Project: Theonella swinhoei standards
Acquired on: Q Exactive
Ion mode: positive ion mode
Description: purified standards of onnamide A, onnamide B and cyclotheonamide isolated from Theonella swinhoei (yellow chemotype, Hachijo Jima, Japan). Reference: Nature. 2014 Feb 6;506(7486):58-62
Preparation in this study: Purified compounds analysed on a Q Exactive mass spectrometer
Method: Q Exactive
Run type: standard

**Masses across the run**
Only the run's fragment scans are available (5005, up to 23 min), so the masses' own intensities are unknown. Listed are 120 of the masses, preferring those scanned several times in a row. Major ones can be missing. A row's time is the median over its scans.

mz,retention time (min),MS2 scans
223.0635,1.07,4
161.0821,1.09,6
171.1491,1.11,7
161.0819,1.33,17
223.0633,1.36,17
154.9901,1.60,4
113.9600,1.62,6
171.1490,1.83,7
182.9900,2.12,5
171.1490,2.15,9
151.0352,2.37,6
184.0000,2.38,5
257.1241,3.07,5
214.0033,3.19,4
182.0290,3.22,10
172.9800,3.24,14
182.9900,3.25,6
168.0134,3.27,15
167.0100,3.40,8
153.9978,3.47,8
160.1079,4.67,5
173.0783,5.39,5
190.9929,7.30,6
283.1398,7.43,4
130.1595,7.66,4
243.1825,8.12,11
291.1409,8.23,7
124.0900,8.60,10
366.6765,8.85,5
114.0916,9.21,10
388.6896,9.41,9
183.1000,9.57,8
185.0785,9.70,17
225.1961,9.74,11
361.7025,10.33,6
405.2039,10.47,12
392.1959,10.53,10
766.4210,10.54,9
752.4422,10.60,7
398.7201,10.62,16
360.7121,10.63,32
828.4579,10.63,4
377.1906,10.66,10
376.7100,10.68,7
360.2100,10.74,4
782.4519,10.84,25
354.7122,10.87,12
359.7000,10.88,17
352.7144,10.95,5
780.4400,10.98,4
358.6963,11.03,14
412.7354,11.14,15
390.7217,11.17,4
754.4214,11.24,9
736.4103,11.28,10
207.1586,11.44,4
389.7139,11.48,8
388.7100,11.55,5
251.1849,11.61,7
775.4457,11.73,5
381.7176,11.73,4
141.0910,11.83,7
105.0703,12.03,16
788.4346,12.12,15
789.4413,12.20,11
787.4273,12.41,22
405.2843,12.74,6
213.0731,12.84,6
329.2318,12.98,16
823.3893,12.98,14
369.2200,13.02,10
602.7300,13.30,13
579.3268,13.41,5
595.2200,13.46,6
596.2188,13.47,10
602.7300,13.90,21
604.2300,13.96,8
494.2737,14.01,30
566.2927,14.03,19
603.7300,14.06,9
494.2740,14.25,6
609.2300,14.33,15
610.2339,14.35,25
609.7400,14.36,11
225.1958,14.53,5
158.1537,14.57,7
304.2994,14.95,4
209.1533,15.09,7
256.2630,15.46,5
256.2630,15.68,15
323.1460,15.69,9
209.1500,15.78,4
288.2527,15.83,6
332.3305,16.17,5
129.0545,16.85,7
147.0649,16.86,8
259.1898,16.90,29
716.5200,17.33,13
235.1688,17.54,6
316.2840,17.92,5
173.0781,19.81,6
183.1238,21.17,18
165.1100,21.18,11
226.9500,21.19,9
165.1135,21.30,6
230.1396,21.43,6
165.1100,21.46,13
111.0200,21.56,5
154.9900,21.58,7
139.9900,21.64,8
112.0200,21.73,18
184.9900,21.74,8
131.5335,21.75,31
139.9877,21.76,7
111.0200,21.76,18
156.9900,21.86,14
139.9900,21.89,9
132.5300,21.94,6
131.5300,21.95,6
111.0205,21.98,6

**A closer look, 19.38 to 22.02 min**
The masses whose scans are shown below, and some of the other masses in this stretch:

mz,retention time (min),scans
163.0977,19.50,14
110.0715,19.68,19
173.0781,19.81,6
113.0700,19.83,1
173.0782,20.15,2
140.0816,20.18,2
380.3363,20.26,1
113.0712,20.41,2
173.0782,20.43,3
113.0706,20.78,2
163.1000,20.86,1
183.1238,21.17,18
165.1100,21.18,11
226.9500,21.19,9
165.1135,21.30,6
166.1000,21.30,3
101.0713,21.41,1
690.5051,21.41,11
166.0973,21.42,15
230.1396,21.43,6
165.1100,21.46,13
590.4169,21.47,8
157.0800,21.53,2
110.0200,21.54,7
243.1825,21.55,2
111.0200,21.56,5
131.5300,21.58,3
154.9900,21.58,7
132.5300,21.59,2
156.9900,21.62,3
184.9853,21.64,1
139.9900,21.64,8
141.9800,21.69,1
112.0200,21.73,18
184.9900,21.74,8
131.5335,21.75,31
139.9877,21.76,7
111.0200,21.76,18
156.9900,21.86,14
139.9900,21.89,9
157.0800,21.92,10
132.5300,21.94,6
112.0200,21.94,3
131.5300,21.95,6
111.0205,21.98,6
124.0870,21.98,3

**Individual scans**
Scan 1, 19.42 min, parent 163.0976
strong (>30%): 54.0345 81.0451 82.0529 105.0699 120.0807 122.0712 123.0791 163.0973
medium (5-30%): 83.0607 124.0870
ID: Composition C8H11N4+; not identified further. (p = 0.96).
Annotated peaks: 163.0973 C8H11N4+ precursor; 124.0870 C6H10N3+ (C2HN lost); 123.0791 C6H9N3+•; 122.0712 C6H8N3+ (C2H3N lost); 83.0607 C4H7N2+ (C4H4N2 lost); 81.0451 C4H5N2+ (C4H6N2 lost); 54.0345 C3H4N+ (C5H7N3 lost)

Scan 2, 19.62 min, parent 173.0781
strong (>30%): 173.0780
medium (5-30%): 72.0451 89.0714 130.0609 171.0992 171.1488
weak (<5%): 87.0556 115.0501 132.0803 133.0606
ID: Low-mass fragments fit 115.0501 C4H7N2O2+.

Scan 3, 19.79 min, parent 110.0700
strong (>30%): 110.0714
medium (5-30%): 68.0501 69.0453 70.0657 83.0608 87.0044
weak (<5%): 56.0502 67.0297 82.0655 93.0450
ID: Precursor loses NH3 to 93.0450, HCN to 83.0608. Low-mass fragments fit 93.0450 C5H5N2+, 83.0608 C4H7N2+, 82.0655 C5H8N+, 69.0453 C3H5N2+, 68.0501 C4H6N+, 67.0297 C3H3N2+, 56.0502 C3H6N+.

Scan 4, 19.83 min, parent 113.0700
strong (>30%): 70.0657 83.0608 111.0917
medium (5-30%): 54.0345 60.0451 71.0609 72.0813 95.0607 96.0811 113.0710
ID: Likely formula C5H8N2O ([M+H]+, ion C5H9N2O+). (p = 0.84).
Annotated peaks: 113.0710 C5H9N2O+ precursor; 95.0607 C5H7N2+ (H2O lost); 83.0608 C4H7N2+ (CH2O lost); 71.0609 C3H7N2+ (C2H2O lost); 70.0657 C4H8N+ (HNCO lost); 60.0451 C2H6NO+ (C3H3N lost); 54.0345 C3H4N+ (C2H5NO lost)

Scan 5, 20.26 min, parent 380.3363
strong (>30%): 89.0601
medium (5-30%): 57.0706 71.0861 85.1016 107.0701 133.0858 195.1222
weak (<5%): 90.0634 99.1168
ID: [M+NH4]+ of C20H42O5; probably 3,6,9,12-Tetraoxatetracosan-1-ol, CCCCCCCCCCCCOCCOCCOCCOCCO or a near isomer. (p = 0.81). Likely class: Organooxygen compounds.
Annotated peaks: 195.1222 C8H19O5+ (C12H27N lost); 107.0701 C4H11O3+; 85.1016 C6H13+; 71.0861 C5H11+; 57.0706 C4H9+

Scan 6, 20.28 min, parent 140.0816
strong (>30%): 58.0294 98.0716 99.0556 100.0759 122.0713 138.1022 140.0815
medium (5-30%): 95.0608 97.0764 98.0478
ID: Composition C6H10N3O+; not identified further. (p = 0.99).
Annotated peaks: 140.0815 C6H10N3O+ precursor; 122.0713 C6H8N3+ (H2O lost); 100.0759 C5H10NO+ (CN2 lost); 99.0556 C4H7N2O+ (C2H3N lost); 98.0716 C4H8N3+ (C2H2O lost); 97.0764 C5H9N2+ (HNCO lost); 95.0608 C5H7N2+ (CH3NO lost); 58.0294 C2H4NO+ (C4H6N2 lost)

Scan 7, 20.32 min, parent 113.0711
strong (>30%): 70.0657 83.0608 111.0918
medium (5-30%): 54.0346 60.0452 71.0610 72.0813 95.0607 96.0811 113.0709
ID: Likely formula C5H8N2O ([M+H]+, ion C5H9N2O+). (p = 0.75).
Annotated peaks: 113.0709 C5H9N2O+ precursor; 95.0607 C5H7N2+ (H2O lost); 83.0608 C4H7N2+ (CH2O lost); 71.0610 C3H7N2+ (C2H2O lost); 70.0657 C4H8N+ (HNCO lost); 60.0452 C2H6NO+ (C3H3N lost); 54.0346 C3H4N+ (C2H5NO lost)

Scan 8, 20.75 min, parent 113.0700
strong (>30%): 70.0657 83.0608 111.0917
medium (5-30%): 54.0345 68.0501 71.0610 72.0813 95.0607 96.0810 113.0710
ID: Likely formula C5H8N2O ([M+H]+, ion C5H9N2O+). (p = 0.84).
Annotated peaks: 113.0710 C5H9N2O+ precursor; 95.0607 C5H7N2+ (H2O lost); 83.0608 C4H7N2+ (CH2O lost); 71.0610 C3H7N2+ (C2H2O lost); 70.0657 C4H8N+ (HNCO lost); 68.0501 C4H6N+ (CH3NO lost); 54.0345 C3H4N+ (C2H5NO lost)

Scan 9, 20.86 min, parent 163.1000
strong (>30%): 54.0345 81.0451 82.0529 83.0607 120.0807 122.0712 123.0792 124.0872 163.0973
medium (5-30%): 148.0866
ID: Tentative composition C8H11N4+. (p = 0.76).
Annotated peaks: 163.0973 C8H11N4+ precursor; 124.0872 C6H10N3+ (C2HN lost); 123.0792 C6H9N3+•; 122.0712 C6H8N3+ (C2H3N lost); 83.0607 C4H7N2+ (C4H4N2 lost); 81.0451 C4H5N2+ (C4H6N2 lost); 54.0345 C3H4N+ (C5H7N3 lost)

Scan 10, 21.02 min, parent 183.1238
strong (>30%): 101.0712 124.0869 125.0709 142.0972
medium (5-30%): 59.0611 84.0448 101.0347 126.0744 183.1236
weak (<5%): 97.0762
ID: Tentative composition C8H15N4O+. Another ion of the same compound would help confirm this. (p = 0.84).
Annotated peaks: 183.1236 C8H15N4O+ precursor; 142.0972 C6H12N3O+ (C2H3N lost); 125.0709 C6H9N2O+ (C2H6N2 lost); 124.0869 C6H10N3+ (C2H5NO lost); 101.0712 C4H9N2O+ (C4H6N2 lost); 84.0448 C4H6NO+ (C4H9N3 lost); 59.0611 C2H7N2+ (C6H8N2O lost)

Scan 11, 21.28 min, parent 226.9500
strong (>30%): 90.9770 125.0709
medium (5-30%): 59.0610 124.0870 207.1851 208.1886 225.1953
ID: Unassigned.

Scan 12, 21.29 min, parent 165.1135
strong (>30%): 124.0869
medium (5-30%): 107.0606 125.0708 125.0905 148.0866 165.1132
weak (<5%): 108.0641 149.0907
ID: Composition C8H13N4+; not identified further. (p = 1.00).
Annotated peaks: 165.1132 C8H13N4+ precursor; 148.0866 C8H10N3+ (NH3 lost); 124.0869 C6H10N3+ (C2H3N lost); 107.0606 C6H7N2+ (C2H6N2 lost)

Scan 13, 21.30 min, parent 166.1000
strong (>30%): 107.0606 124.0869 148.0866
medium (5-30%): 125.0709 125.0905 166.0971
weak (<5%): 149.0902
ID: Likely formula C8H11N3O ([M+H]+, ion C8H12N3O+). (p = 0.82).
Annotated peaks: 166.0971 C8H12N3O+ precursor; 148.0866 C8H10N3+ (H2O lost); 125.0709 C6H9N2O+ (C2H3N lost); 124.0869 C6H10N3+ (C2H2O lost); 107.0606 C6H7N2+ (C2H5NO lost)
Ranked candidates for C8H11N3O [M+H]+: CC(=O)Nc1ccc(C)c(N)n1 (in silico) (0.08); N-(2,4-diaminophenyl)acetamide, CC(=O)Nc1ccc(N)cc1N (0.08); CC(=O)Nc1nc(N)ccc1C (in silico) (0.04); CC(=O)Nc1cc(C)cc(N)n1 (in silico) (0.04); something else (0.76)

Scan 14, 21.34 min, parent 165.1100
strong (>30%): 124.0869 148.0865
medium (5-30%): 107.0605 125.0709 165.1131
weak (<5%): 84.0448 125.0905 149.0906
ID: Unassigned.

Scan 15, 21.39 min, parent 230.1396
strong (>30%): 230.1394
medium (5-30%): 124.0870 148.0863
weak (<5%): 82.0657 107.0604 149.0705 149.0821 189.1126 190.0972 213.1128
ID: Composition C12H16N5+; not identified further. (p = 0.97). Likely class: Diazines. A better scan would help confirm this.
Annotated peaks: 230.1394 C12H16N5+ precursor; 149.0821 C7H9N4+ (C5H7N lost); 149.0705 C6H7N5+•; 148.0863 C8H10N3+ (C4H6N2 lost); 124.0870 C6H10N3+ (C6H6N2 lost); 107.0604 C6H7N2+ (C6H9N3 lost); 82.0657 C5H8N+ (C7H8N4 lost)

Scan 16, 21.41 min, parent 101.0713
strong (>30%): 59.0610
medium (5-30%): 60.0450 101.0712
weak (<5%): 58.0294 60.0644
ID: Likely formula C4H8N2O ([M+H]+, ion C4H9N2O+). (p = 0.82). Likely class: Carboxylic acids and derivatives.
Annotated peaks: 101.0712 C4H9N2O+ precursor; 60.0450 C2H6NO+ (C2H3N lost); 59.0610 C2H7N2+ (C2H2O lost)
Ranked candidates for C4H8N2O [M+H]+: N-(1-aminoethylidene)acetamide, CC(=O)N=C(C)N (0.20); N-(methyliminomethyl)acetamide, CN=CNC(C)=O (0.05); something else (0.75)

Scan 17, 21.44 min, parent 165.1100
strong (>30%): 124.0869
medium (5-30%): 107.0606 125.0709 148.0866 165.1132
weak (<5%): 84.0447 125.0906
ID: Not annotated.

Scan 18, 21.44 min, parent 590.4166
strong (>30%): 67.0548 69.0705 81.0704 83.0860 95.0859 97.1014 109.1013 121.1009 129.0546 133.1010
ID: Likely formula C31H60NO7P ([M+H]+, ion C31H61NO7P+). (p = 0.87). Likely class: Glycerophospholipids.
Annotated peaks: 133.1010 C10H13+; 129.0546 C6H9O3+; 121.1009 C9H13+; 109.1013 C8H13+; 97.1014 C7H13+; 95.0859 C7H11+; 83.0860 C6H11+; 81.0704 C6H9+; 69.0705 C5H9+; 67.0548 C5H7+

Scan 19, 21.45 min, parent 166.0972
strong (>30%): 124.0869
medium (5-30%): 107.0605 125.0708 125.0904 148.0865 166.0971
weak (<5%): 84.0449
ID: Likely formula C8H11N3O ([M+H]+, ion C8H12N3O+). (p = 0.86).
Annotated peaks: 166.0971 C8H12N3O+ precursor; 148.0865 C8H10N3+ (H2O lost); 125.0708 C6H9N2O+ (C2H3N lost); 124.0869 C6H10N3+ (C2H2O lost); 107.0605 C6H7N2+ (C2H5NO lost)
Ranked candidates for C8H11N3O [M+H]+: N-(2,5-dimethylpyrimidin-4-yl)acetamide, CC(=O)Nc1nc(C)ncc1C (in silico) (0.09); CC(=O)Nc1cnc(C)nc1C (in silico) (0.04); CC(=O)Nc1nc(C)cnc1C (in silico) (0.04); something else (0.83)

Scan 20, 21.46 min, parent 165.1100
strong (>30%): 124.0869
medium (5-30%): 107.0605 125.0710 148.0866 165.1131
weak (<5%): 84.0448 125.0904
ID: Ranked ion formulas (unconfirmed): C6H14N4Na+, score 0.08.

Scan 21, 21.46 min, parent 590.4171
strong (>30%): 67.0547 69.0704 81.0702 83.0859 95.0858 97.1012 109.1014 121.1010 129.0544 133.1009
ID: Likely formula C31H60NO7P ([M+H]+, ion C31H61NO7P+). (p = 0.88). Likely class: Glycerophospholipids.
Annotated peaks: 133.1009 C10H13+; 129.0544 C6H9O3+; 121.1010 C9H13+; 109.1014 C8H13+; 97.1012 C7H13+; 95.0858 C7H11+; 83.0859 C6H11+; 81.0702 C6H9+; 69.0704 C5H9+; 67.0547 C5H7+

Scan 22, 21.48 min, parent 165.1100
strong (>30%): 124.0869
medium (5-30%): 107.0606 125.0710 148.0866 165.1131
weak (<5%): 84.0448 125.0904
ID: No confident match or formula.

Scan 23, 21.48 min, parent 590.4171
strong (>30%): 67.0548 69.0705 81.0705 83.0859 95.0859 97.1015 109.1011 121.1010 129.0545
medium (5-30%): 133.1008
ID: Likely formula C31H60NO7P ([M+H]+, ion C31H61NO7P+). (p = 0.88). Likely class: Glycerophospholipids.
Annotated peaks: 133.1008 C10H13+; 129.0545 C6H9O3+; 121.1010 C9H13+; 109.1011 C8H13+; 97.1015 C7H13+; 95.0859 C7H11+; 83.0859 C6H11+; 81.0705 C6H9+; 69.0705 C5H9+; 67.0548 C5H7+

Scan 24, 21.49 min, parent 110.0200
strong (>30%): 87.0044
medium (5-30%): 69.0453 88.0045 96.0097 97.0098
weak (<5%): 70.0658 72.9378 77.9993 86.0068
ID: Likely inorganic or metal-containing ion. A better scan would help confirm this. (p = 0.90)

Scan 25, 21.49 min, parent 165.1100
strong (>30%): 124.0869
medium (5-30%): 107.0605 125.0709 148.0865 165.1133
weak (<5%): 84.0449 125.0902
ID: No annotation.

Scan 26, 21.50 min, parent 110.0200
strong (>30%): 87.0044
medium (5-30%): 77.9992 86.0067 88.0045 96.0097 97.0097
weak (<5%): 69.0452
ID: Likely inorganic or metal-containing ion. A better scan would help confirm this. (p = 0.90)

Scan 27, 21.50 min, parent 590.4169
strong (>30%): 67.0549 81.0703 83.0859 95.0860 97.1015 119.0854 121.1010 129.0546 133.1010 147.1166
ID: Likely formula C31H60NO7P ([M+H]+, ion C31H61NO7P+). (p = 0.88). Likely class: Glycerophospholipids.
Annotated peaks: 147.1166 C11H15+; 133.1010 C10H13+; 129.0546 C6H9O3+; 121.1010 C9H13+; 119.0854 C9H11+; 97.1015 C7H13+; 95.0860 C7H11+; 83.0859 C6H11+; 81.0703 C6H9+; 67.0549 C5H7+

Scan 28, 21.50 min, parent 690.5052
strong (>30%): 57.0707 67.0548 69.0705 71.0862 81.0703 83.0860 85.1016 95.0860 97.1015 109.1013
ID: Lipid PE 32:1 (C37H72NO8P, [M+H]+); chains and positions are not fixed. (p = 0.97).
Annotated peaks: 109.1013 C8H13+; 97.1015 C7H13+; 95.0860 C7H11+; 85.1016 C6H13+; 83.0860 C6H11+; 81.0703 C6H9+; 71.0862 C5H11+; 69.0705 C5H9+; 67.0548 C5H7+; 57.0707 C4H9+

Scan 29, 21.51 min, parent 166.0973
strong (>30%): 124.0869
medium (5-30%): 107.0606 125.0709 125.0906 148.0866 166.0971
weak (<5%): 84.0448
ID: Likely formula C8H11N3O ([M+H]+, ion C8H12N3O+). (p = 0.88).
Annotated peaks: 166.0971 C8H12N3O+ precursor; 148.0866 C8H10N3+ (H2O lost); 125.0709 C6H9N2O+ (C2H3N lost); 124.0869 C6H10N3+ (C2H2O lost); 107.0606 C6H7N2+ (C2H5NO lost); 84.0448 C4H6NO+ (C4H6N2 lost)
Ranked candidates for C8H11N3O [M+H]+: N-(2,5-dimethylpyrimidin-4-yl)acetamide, CC(=O)Nc1nc(C)ncc1C (in silico) (0.09); CC(=O)Nc1cnc(C)nc1C (in silico) (0.04); CC(=O)Nc1nc(C)cnc1C (in silico) (0.04); something else (0.83)

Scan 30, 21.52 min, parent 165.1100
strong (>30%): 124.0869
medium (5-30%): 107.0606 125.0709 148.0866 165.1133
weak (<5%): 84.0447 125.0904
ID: Unassigned.

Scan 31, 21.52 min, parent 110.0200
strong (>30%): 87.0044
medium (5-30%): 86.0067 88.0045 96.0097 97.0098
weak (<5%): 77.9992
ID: Likely inorganic or metal-containing ion. A better scan would help confirm this. (p = 0.90)

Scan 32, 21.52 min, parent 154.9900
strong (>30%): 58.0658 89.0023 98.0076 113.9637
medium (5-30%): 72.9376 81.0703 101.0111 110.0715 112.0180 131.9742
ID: Not annotated.

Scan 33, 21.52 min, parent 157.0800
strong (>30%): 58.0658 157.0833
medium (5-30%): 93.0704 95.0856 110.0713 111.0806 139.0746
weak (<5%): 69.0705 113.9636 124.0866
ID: Low-mass fragments fit 95.0856 C7H11+, 93.0704 C7H9+, 69.0705 C5H9+, 58.0658 C3H8N+.

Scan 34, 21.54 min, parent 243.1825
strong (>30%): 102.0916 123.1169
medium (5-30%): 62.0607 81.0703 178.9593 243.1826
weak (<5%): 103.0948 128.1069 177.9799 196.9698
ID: Low-mass fragments fit 123.1169 C9H15+, 102.0916 C5H12NO+, 81.0703 C6H9+, 62.0607 C2H8NO+.

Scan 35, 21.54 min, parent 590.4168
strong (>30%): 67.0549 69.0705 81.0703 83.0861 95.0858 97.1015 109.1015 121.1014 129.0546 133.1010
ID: Likely formula C31H60NO7P ([M+H]+, ion C31H61NO7P+). (p = 0.88). Likely class: Glycerophospholipids.
Annotated peaks: 133.1010 C10H13+; 129.0546 C6H9O3+; 121.1014 C9H13+; 109.1015 C8H13+; 97.1015 C7H13+; 95.0858 C7H11+; 83.0861 C6H11+; 81.0703 C6H9+; 69.0705 C5H9+; 67.0549 C5H7+

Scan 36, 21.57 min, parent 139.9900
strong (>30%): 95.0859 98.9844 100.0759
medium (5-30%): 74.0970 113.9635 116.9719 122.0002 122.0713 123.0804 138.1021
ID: No annotation.

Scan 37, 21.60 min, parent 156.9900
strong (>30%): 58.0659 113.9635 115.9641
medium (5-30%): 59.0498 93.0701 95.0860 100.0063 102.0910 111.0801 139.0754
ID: No confident match or formula.

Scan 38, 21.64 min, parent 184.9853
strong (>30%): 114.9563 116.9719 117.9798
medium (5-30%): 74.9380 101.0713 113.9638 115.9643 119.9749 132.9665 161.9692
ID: Likely inorganic or metal-containing ion. (p = 0.80)

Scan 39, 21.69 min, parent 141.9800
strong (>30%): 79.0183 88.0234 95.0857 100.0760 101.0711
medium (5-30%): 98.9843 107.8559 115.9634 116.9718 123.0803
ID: Low-mass fragments fit 79.0183 C5H3O+.

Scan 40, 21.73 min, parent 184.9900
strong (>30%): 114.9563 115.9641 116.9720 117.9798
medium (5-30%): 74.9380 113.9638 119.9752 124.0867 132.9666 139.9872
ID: Likely inorganic or metal-containing ion. (p = 0.80)

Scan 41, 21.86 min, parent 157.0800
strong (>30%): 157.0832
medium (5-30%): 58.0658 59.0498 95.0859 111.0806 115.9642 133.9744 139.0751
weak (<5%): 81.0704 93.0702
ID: Low-mass fragments fit 95.0859 C7H11+, 93.0702 C7H9+, 81.0704 C6H9+, 58.0658 C3H8N+.

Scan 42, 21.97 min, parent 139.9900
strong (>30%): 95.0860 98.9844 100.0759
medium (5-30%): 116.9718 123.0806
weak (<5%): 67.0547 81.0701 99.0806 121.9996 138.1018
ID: No confident match or formula.

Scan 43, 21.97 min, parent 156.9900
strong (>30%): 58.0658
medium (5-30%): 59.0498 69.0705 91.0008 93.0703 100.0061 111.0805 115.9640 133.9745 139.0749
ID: Not annotated.

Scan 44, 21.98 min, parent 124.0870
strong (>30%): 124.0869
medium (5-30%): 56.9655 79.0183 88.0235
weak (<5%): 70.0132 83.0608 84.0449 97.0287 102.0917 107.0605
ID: Tentative composition C6H10N3+. Possibly formed in the source.

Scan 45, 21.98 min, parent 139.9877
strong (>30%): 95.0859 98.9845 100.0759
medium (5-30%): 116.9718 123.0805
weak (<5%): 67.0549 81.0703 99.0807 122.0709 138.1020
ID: No confident match or formula.

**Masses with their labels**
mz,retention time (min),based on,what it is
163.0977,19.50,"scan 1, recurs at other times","C8H11N4+ (perhaps background, or a peak's tail)"
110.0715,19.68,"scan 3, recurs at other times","unlabelled (perhaps background, or a peak's tail)"
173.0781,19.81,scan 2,unlabelled
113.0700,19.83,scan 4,probably C5H8N2O [M+H]+
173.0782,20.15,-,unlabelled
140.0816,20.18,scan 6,C6H10N3O+
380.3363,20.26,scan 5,"likely 3,6,9,12-Tetraoxatetracosan-1-ol or an isomer, C20H42O5 [M+NH4]+, usually a lab contaminant"
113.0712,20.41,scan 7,probably C5H8N2O [M+H]+
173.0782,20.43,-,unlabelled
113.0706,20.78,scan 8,probably C5H8N2O [M+H]+
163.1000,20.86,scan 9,tentatively C8H11N4+
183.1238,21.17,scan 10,tentatively C8H15N4O+
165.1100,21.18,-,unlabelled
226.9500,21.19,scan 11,unlabelled
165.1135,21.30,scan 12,C8H13N4+
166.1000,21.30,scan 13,probably C8H11N3O [M+H]+
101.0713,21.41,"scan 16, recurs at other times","probably C4H8N2O [M+H]+ (perhaps background, or a peak's tail)"
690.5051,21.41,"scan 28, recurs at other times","PE 32:1, C37H72NO8P [M+H]+ (perhaps background, or a peak's tail)"
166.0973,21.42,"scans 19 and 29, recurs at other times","probably C8H11N3O [M+H]+ (perhaps background, or a peak's tail)"
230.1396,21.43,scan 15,probably C12H16N5+
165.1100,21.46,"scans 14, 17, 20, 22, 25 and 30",unlabelled
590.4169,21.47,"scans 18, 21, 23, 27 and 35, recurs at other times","probably C31H60NO7P [M+H]+ (perhaps background, or a peak's tail)"
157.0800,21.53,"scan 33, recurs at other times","unlabelled (perhaps background, or a peak's tail)"
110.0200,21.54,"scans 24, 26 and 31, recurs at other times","probably an inorganic or metal-containing ion (perhaps background, or a peak's tail)"
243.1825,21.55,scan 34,unlabelled
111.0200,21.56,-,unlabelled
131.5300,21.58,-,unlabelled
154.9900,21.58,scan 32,unlabelled
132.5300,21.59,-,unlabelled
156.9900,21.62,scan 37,unlabelled
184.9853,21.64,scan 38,probably an inorganic or metal-containing ion
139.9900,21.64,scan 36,unlabelled
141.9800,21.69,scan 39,unlabelled
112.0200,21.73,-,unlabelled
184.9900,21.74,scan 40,probably an inorganic or metal-containing ion
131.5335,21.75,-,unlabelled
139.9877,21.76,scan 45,unlabelled
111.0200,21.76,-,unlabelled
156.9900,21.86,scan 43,unlabelled
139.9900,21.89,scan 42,unlabelled
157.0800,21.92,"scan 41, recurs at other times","unlabelled (perhaps background, or a peak's tail)"
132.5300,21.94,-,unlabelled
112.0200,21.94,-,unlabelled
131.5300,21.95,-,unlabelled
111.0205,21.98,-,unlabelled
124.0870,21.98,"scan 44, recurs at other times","tentatively C6H10N3+ (perhaps background, or a peak's tail)"